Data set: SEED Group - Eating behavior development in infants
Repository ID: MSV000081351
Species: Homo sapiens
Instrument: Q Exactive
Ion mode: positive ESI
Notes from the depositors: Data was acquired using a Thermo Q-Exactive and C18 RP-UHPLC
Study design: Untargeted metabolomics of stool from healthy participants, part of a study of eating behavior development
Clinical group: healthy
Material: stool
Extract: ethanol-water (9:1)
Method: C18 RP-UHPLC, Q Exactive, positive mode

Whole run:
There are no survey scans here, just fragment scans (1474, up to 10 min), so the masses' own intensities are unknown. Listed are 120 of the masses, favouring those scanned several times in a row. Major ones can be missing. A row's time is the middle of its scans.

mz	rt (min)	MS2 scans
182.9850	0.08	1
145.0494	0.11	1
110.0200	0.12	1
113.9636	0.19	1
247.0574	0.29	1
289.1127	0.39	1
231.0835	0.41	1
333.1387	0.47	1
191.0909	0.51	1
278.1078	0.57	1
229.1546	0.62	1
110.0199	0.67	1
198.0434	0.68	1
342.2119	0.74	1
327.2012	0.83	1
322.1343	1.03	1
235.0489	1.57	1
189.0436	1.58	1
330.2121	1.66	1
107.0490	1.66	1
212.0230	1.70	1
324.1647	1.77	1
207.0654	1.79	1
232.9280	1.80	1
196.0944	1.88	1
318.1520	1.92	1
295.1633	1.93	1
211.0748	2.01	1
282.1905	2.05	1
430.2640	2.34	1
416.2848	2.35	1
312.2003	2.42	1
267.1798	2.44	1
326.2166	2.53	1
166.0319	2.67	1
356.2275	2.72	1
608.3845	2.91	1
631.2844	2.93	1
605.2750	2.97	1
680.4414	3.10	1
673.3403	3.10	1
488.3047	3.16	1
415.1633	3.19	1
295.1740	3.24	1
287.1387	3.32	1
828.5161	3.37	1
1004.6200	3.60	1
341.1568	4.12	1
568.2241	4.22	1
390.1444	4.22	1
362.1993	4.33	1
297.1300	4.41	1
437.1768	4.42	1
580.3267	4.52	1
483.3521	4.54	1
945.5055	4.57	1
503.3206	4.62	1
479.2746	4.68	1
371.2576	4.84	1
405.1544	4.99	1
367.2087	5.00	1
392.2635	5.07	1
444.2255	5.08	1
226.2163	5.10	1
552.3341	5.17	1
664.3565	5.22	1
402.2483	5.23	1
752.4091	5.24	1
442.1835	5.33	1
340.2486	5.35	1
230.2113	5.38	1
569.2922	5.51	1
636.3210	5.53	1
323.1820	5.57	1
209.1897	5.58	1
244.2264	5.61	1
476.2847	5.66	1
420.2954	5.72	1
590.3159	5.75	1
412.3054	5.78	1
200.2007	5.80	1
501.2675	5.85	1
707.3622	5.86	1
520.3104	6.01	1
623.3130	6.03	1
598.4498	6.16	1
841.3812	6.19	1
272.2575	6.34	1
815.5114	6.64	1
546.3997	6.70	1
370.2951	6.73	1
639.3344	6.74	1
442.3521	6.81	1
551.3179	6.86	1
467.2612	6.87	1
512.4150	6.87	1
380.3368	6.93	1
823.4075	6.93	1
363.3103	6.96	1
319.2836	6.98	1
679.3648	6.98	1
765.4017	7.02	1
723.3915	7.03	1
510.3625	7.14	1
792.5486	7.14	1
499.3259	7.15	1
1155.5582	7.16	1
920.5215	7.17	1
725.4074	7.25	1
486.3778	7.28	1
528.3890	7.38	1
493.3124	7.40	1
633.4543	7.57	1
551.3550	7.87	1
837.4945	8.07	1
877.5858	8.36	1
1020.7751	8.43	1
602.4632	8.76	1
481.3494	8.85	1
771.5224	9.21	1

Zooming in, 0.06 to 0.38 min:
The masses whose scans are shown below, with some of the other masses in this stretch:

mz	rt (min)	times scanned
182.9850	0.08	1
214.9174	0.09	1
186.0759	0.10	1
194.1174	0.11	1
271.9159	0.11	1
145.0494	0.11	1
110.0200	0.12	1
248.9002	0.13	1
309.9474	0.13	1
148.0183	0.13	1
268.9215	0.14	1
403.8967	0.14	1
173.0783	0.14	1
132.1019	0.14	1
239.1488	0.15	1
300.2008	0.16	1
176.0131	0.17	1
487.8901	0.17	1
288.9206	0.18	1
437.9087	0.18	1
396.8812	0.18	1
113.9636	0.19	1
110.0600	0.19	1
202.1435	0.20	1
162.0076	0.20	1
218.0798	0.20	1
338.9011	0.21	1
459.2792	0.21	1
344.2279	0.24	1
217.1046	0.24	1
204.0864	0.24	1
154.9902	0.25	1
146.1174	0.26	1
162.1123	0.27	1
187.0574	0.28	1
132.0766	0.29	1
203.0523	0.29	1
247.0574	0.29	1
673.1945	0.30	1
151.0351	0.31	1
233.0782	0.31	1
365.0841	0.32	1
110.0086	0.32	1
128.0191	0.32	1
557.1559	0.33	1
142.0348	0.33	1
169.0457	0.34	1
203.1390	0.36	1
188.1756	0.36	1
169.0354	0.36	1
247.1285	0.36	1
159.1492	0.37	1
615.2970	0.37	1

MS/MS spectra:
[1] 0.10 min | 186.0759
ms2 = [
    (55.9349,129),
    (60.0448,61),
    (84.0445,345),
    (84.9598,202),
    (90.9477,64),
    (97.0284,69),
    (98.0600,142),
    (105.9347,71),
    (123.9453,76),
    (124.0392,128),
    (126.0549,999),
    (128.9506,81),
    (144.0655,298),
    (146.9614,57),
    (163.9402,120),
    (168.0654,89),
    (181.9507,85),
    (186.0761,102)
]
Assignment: The ion is C8H12NO4+. Confidence 1.00.
Ranked candidates for C8H13NO5 [M+H-H2O]+: 0.17 CC(=O)NC1C2OCC(O2)C(O)C1O | 0.83 not listed
Fragment ions: 186.0761 precursor | 168.0654 C8H10NO3+ | 144.0655 C6H10NO3+ | 126.0549 C6H8NO2+ | 124.0392 C6H6NO2+ | 98.0600 C5H8NO+ | 97.0284 C5H5O2+ | 84.0445 C4H6NO+ | 60.0448 C2H6NO+

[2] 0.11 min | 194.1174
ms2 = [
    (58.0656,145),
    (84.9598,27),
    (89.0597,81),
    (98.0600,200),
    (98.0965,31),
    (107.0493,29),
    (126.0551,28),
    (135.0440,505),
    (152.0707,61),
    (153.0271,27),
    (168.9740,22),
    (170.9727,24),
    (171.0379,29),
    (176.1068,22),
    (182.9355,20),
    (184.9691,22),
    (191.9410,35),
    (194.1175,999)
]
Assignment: The ion is C11H16NO2+. Confidence 0.99.
Ranked candidates for C11H16NO2 [M]+: 0.06 C[N+](C)(C)CC(=O)c1ccc(O)cc1 (in silico) | 0.04 (4-carboxyphenyl)methyl-trimethylazanium, C[N+](C)(C)Cc1ccc(C(=O)O)cc1 | 0.90 not listed
Fragment ions: 194.1175 precursor | 176.1068 C11H14NO+ | 152.0707 C8H10NO2+ | 135.0440 C8H7O2+ | 126.0551 C6H8NO2+ | 107.0493 C7H7O+ | 98.0965 C6H12N+ | 98.0600 C5H8NO+ | 58.0656 C3H8N+

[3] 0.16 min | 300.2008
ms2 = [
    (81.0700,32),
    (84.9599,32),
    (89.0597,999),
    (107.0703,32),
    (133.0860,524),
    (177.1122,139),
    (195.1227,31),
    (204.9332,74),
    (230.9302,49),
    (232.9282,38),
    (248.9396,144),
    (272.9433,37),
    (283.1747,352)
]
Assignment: Best structure, with high confidence: Hexaethylene glycol, OCCOCCOCCOCCOCCOCCO (C12H26O7, [M+NH4]+). Confidence 0.91. Class: Organooxygen compounds.
Ranked candidates for C12H26O7 [M+NH4]+: 0.91 Hexaethylene glycol, OCCOCCOCCOCCOCCOCCO | 0.09 not listed
Fragment ions: 283.1747 C12H27O7+ | 89.0597 C4H9O2+ from *CCOCCO

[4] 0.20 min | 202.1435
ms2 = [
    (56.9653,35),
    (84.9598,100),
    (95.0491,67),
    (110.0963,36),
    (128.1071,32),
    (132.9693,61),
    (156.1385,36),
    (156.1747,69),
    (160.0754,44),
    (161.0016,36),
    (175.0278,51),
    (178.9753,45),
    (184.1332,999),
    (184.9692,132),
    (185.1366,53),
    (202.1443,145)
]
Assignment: Best ion formula, uncertain: C10H20NO3+. Confidence 0.88.
Fragment ions: 202.1443 precursor | 184.1332 C10H18NO2+ | 95.0491 C6H7O+

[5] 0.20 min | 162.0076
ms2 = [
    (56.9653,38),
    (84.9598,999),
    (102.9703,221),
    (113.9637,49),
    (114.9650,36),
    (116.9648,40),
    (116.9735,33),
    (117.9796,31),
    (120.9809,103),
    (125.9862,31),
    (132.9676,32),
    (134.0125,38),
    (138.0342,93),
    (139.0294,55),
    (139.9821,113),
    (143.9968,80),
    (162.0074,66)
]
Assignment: Reads as metal adduct ion. Confidence 0.64.

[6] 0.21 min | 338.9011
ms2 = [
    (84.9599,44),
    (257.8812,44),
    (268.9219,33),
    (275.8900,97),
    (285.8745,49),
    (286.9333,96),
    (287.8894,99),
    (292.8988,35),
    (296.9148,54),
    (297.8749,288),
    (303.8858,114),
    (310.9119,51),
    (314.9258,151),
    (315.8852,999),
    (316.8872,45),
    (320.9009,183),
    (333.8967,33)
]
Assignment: Reads as inorganic or metal-containing ion. Confidence 0.80.

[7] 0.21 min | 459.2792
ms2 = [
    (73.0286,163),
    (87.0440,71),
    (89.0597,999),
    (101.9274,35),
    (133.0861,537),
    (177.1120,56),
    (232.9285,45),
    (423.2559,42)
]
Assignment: Best structure, with high confidence: decaethylene glycol, OCCOCCOCCOCCOCCOCCOCCOCCOCCOCCO (C20H42O11, [M+H]+). Confidence 0.91. Class: Organooxygen compounds.
Ranked candidates for C20H42O11 [M+H]+: 0.91 decaethylene glycol, OCCOCCOCCOCCOCCOCCOCCOCCOCCOCCO | 0.09 not listed
Fragment ions: 177.1120 C8H17O4+ from *CCOCCOCCOCCO | 89.0597 C4H9O2+ from *CCOCCO | 87.0440 C4H7O2+ | 73.0286 C3H5O2+

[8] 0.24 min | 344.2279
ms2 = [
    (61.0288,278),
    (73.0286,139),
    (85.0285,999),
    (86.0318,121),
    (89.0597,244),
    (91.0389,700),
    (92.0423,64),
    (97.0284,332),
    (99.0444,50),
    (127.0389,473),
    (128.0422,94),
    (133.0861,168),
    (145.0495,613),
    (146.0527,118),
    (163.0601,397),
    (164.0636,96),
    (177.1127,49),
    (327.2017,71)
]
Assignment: Likely formula C14H30O8 ([M+NH4]+, ion C14H34NO8+). Confidence 0.86.
Fragment ions: 327.2017 C14H31O8+ | 177.1127 C8H17O4+ | 163.0601 C6H11O5+ | 145.0495 C6H9O4+ | 127.0389 C6H7O3+ | 99.0444 C5H7O2+ | 97.0284 C5H5O2+ | 91.0389 C3H7O3+ | 89.0597 C4H9O2+ | 85.0285 C4H5O2+ | 73.0286 C3H5O2+ | 61.0288 C2H5O2+

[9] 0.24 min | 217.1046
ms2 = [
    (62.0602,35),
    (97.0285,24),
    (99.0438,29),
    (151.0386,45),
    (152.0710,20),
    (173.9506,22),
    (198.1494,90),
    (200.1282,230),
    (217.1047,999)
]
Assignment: Reads as inorganic or metal-containing ion. This scan alone may not settle the call. Confidence 0.78.

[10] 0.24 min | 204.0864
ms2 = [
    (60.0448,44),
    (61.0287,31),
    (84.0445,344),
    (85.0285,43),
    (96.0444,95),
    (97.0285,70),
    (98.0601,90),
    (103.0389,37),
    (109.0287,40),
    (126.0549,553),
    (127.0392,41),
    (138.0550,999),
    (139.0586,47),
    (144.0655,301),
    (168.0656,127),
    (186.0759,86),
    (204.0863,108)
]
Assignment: N-acetylglucosamine, C8H15NO6, [M+H-H2O]+, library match (level 2). SMILES CC(O)=NC1C(O)OC(CO)C(O)C1O The isomer N-Acetyl-D-Mannosamine (CC(=O)NC(C=O)C(O)C(O)C(O)CO) fits about as well. Class: Organooxygen compounds.
Fragment ions: 204.0863 precursor | 186.0759 C8H12NO4+ | 168.0656 C8H10NO3+ | 144.0655 C6H10NO3+ | 138.0550 C7H8NO2+ | 127.0392 C6H7O3+ | 126.0549 C6H8NO2+ | 109.0287 C6H5O2+ | 98.0601 C5H8NO+ | 97.0285 C5H5O2+ | 96.0444 C5H6NO+ | 84.0445 C4H6NO+ | 61.0287 C2H5O2+ | 60.0448 C2H6NO+

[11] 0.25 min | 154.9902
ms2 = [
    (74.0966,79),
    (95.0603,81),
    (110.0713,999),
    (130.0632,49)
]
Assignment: Reads as inorganic or metal-containing ion. This scan alone may not settle the call. Confidence 0.78.

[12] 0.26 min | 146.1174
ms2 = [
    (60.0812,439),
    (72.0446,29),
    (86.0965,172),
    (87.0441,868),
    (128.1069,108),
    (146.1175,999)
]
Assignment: The ion is C7H16NO2+. Confidence 1.00.
Fragment ions: 146.1175 precursor | 128.1069 C7H14NO+ | 87.0441 C4H7O2+ | 86.0965 C5H12N+ | 60.0812 C3H10N+

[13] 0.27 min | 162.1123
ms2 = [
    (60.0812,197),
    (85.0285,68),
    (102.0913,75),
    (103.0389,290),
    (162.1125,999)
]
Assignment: The ion is C7H16NO3+. Confidence 1.00.
Fragment ions: 162.1125 precursor | 103.0389 C4H7O3+ | 102.0913 C5H12NO+ | 85.0285 C4H5O2+ | 60.0812 C3H10N+

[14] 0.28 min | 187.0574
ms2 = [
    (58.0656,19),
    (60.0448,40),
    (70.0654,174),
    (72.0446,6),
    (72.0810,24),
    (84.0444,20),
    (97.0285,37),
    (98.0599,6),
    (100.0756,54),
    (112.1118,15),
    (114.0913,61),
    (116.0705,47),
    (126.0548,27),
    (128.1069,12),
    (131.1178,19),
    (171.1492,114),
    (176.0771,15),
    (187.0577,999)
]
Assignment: Low-mass fragments fit 84.0444 C4H6NO+. Formula: undetermined. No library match.

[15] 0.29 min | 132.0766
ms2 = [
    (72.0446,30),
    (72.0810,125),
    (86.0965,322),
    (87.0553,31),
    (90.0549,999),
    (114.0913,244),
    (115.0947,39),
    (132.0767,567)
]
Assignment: [M+H]+ of C4H9N3O2, probably Creatine, CN(CC(=O)O)C(=N)N. Confidence 0.77. Class: Carboxylic acids and derivatives.
Ranked candidates for C4H9N3O2 [M+H]+: 0.77 Creatine, CN(CC(=O)O)C(=N)N | 0.23 not listed
Fragment ions: 132.0767 precursor | 90.0549 C3H8NO2+

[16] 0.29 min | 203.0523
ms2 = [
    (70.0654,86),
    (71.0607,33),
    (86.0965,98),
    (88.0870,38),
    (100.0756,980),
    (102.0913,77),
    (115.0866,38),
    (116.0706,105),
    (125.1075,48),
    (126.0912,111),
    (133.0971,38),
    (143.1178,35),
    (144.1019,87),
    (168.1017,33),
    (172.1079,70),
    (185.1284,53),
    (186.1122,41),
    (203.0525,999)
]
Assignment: Formula: undetermined. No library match.

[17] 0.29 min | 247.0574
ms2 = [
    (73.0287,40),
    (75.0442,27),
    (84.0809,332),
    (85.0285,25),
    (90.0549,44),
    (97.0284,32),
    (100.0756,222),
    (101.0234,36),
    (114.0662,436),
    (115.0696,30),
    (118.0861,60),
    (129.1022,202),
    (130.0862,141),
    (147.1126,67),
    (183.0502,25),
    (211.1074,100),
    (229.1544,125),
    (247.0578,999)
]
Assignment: Low-mass fragments fit 130.0862 C6H12NO2+, 118.0861 C5H12NO2+, 114.0662 C4H8N3O+, 101.0234 C4H5O3+, 100.0756 C5H10NO+, 97.0284 C5H5O2+, 90.0549 C3H8NO2+, 85.0285 C4H5O2+, 84.0809 C5H10N+, 75.0442 C3H7O2+, 73.0287 C3H5O2+. Commonly read as 84.0809 (lysine or pipecolate immonium), though other structures fit. Formula: undetermined. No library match.

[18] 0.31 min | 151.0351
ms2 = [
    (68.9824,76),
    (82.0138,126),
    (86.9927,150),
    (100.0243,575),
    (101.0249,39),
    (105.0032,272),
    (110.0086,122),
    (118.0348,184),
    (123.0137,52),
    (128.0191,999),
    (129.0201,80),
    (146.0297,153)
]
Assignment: Probably not a sample metabolite as such: magnesium adduct ion, MgC5H7N2O2+. Confidence 0.79.

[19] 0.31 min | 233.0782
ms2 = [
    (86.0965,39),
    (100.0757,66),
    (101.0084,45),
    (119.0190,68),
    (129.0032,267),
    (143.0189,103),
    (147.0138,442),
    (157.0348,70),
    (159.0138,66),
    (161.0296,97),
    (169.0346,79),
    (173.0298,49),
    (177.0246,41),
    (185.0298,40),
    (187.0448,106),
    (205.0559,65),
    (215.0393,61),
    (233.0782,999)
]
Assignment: Best ion formula, uncertain: C11H14NaO4+. This ion alone may not settle the call.

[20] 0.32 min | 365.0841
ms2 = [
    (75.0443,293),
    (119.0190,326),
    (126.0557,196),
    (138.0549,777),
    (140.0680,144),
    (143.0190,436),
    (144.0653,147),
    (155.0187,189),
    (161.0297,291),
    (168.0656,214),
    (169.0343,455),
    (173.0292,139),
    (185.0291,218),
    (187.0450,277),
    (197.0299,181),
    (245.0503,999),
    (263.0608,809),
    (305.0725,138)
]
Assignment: Low-mass fragments fit 168.0656 C8H10NO3+, 144.0653 C6H10NO3+, 138.0549 C7H8NO2+, 75.0443 C3H7O2+. Formula: undetermined. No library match.

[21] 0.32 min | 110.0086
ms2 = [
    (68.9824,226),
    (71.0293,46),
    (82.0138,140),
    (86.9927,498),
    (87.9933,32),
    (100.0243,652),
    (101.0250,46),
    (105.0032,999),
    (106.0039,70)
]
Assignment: Probably not a sample metabolite as such: magnesium adduct ion, MgC3H4NO2+. Confidence 0.96.

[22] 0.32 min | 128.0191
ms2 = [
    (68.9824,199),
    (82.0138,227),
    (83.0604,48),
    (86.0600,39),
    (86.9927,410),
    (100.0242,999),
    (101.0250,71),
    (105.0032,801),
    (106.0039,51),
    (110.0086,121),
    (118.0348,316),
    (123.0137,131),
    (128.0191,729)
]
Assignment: Probably not a sample metabolite as such: magnesium adduct ion, MgC3H6NO3+. Confidence 0.73.

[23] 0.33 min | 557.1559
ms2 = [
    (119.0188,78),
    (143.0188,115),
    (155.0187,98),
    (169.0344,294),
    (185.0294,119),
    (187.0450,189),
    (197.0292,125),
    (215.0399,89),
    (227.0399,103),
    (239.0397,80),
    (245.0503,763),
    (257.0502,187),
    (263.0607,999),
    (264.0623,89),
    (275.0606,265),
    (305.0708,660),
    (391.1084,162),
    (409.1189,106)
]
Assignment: Candidate ion formulas, none certain: C18H29N4O16+ 0.13. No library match.

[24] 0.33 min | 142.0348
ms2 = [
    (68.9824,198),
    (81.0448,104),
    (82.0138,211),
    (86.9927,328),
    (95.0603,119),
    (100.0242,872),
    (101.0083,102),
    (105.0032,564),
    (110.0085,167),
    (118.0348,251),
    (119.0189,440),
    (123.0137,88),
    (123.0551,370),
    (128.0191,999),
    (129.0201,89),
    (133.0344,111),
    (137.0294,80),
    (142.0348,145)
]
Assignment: Losses from the precursor: CH4O to 110.0085, C2H2O to 100.0242, C2H4O2 to 82.0138. Formula: undetermined. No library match.

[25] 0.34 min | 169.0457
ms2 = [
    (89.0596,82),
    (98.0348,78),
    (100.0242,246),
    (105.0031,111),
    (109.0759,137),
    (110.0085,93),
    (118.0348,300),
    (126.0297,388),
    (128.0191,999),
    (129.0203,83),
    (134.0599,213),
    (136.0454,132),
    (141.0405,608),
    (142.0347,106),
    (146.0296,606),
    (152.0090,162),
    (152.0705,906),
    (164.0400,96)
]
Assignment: Losses from the precursor: HCN to 142.0347. Low-mass fragments fit 98.0348 C3H4N3O+, 89.0596 C4H9O2+. Formula: undetermined. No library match.

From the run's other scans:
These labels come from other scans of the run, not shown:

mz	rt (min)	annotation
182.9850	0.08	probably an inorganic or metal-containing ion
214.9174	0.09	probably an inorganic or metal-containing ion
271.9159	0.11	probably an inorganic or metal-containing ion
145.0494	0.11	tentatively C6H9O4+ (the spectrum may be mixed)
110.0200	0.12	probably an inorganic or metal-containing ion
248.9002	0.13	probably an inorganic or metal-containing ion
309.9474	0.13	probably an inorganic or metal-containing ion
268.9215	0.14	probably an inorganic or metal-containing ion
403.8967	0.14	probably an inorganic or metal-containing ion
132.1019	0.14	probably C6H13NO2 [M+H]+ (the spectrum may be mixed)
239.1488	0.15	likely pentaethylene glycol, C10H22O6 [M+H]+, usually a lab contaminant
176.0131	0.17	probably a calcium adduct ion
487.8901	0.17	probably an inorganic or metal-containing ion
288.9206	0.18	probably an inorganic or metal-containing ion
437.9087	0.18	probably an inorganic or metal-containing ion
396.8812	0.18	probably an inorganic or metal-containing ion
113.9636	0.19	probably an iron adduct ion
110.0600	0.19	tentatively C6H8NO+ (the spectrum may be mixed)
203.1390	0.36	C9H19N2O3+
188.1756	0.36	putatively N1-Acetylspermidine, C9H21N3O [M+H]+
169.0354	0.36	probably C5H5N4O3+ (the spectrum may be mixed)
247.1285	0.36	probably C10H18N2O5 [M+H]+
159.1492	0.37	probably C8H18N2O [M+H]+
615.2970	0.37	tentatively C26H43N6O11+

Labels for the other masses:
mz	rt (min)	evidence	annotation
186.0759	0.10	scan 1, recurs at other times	C8H12NO4+ (perhaps background, or a peak's tail)
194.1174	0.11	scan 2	C11H16NO2+
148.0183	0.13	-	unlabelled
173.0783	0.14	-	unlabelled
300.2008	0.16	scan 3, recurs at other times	Hexaethylene glycol, C12H26O7 [M+NH4]+, usually a lab contaminant (perhaps background, or a peak's tail)
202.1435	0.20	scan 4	tentatively C10H20NO3+
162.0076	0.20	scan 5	probably a metal adduct ion
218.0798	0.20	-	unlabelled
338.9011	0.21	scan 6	probably an inorganic or metal-containing ion
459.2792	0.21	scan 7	decaethylene glycol, C20H42O11 [M+H]+, usually a lab contaminant
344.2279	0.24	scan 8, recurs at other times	probably C14H30O8 [M+NH4]+ (perhaps background, or a peak's tail)
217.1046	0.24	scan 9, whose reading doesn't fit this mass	unlabelled
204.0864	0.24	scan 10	putatively N-acetylglucosamine or an isomer, C8H15NO6 [M+H-H2O]+
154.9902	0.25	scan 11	probably an inorganic or metal-containing ion
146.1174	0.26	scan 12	C7H16NO2+
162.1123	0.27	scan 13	C7H16NO3+
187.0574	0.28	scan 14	unlabelled
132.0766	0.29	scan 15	likely Creatine, C4H9N3O2 [M+H]+
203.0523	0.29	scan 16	unlabelled
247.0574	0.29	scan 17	unlabelled
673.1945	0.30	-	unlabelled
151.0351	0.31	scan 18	probably a magnesium adduct ion
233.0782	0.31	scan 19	tentatively C11H14NaO4+
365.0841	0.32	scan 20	unlabelled
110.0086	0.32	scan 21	probably a magnesium adduct ion
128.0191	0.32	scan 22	probably a magnesium adduct ion
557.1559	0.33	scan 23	unlabelled
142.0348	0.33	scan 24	unlabelled
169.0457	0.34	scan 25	unlabelled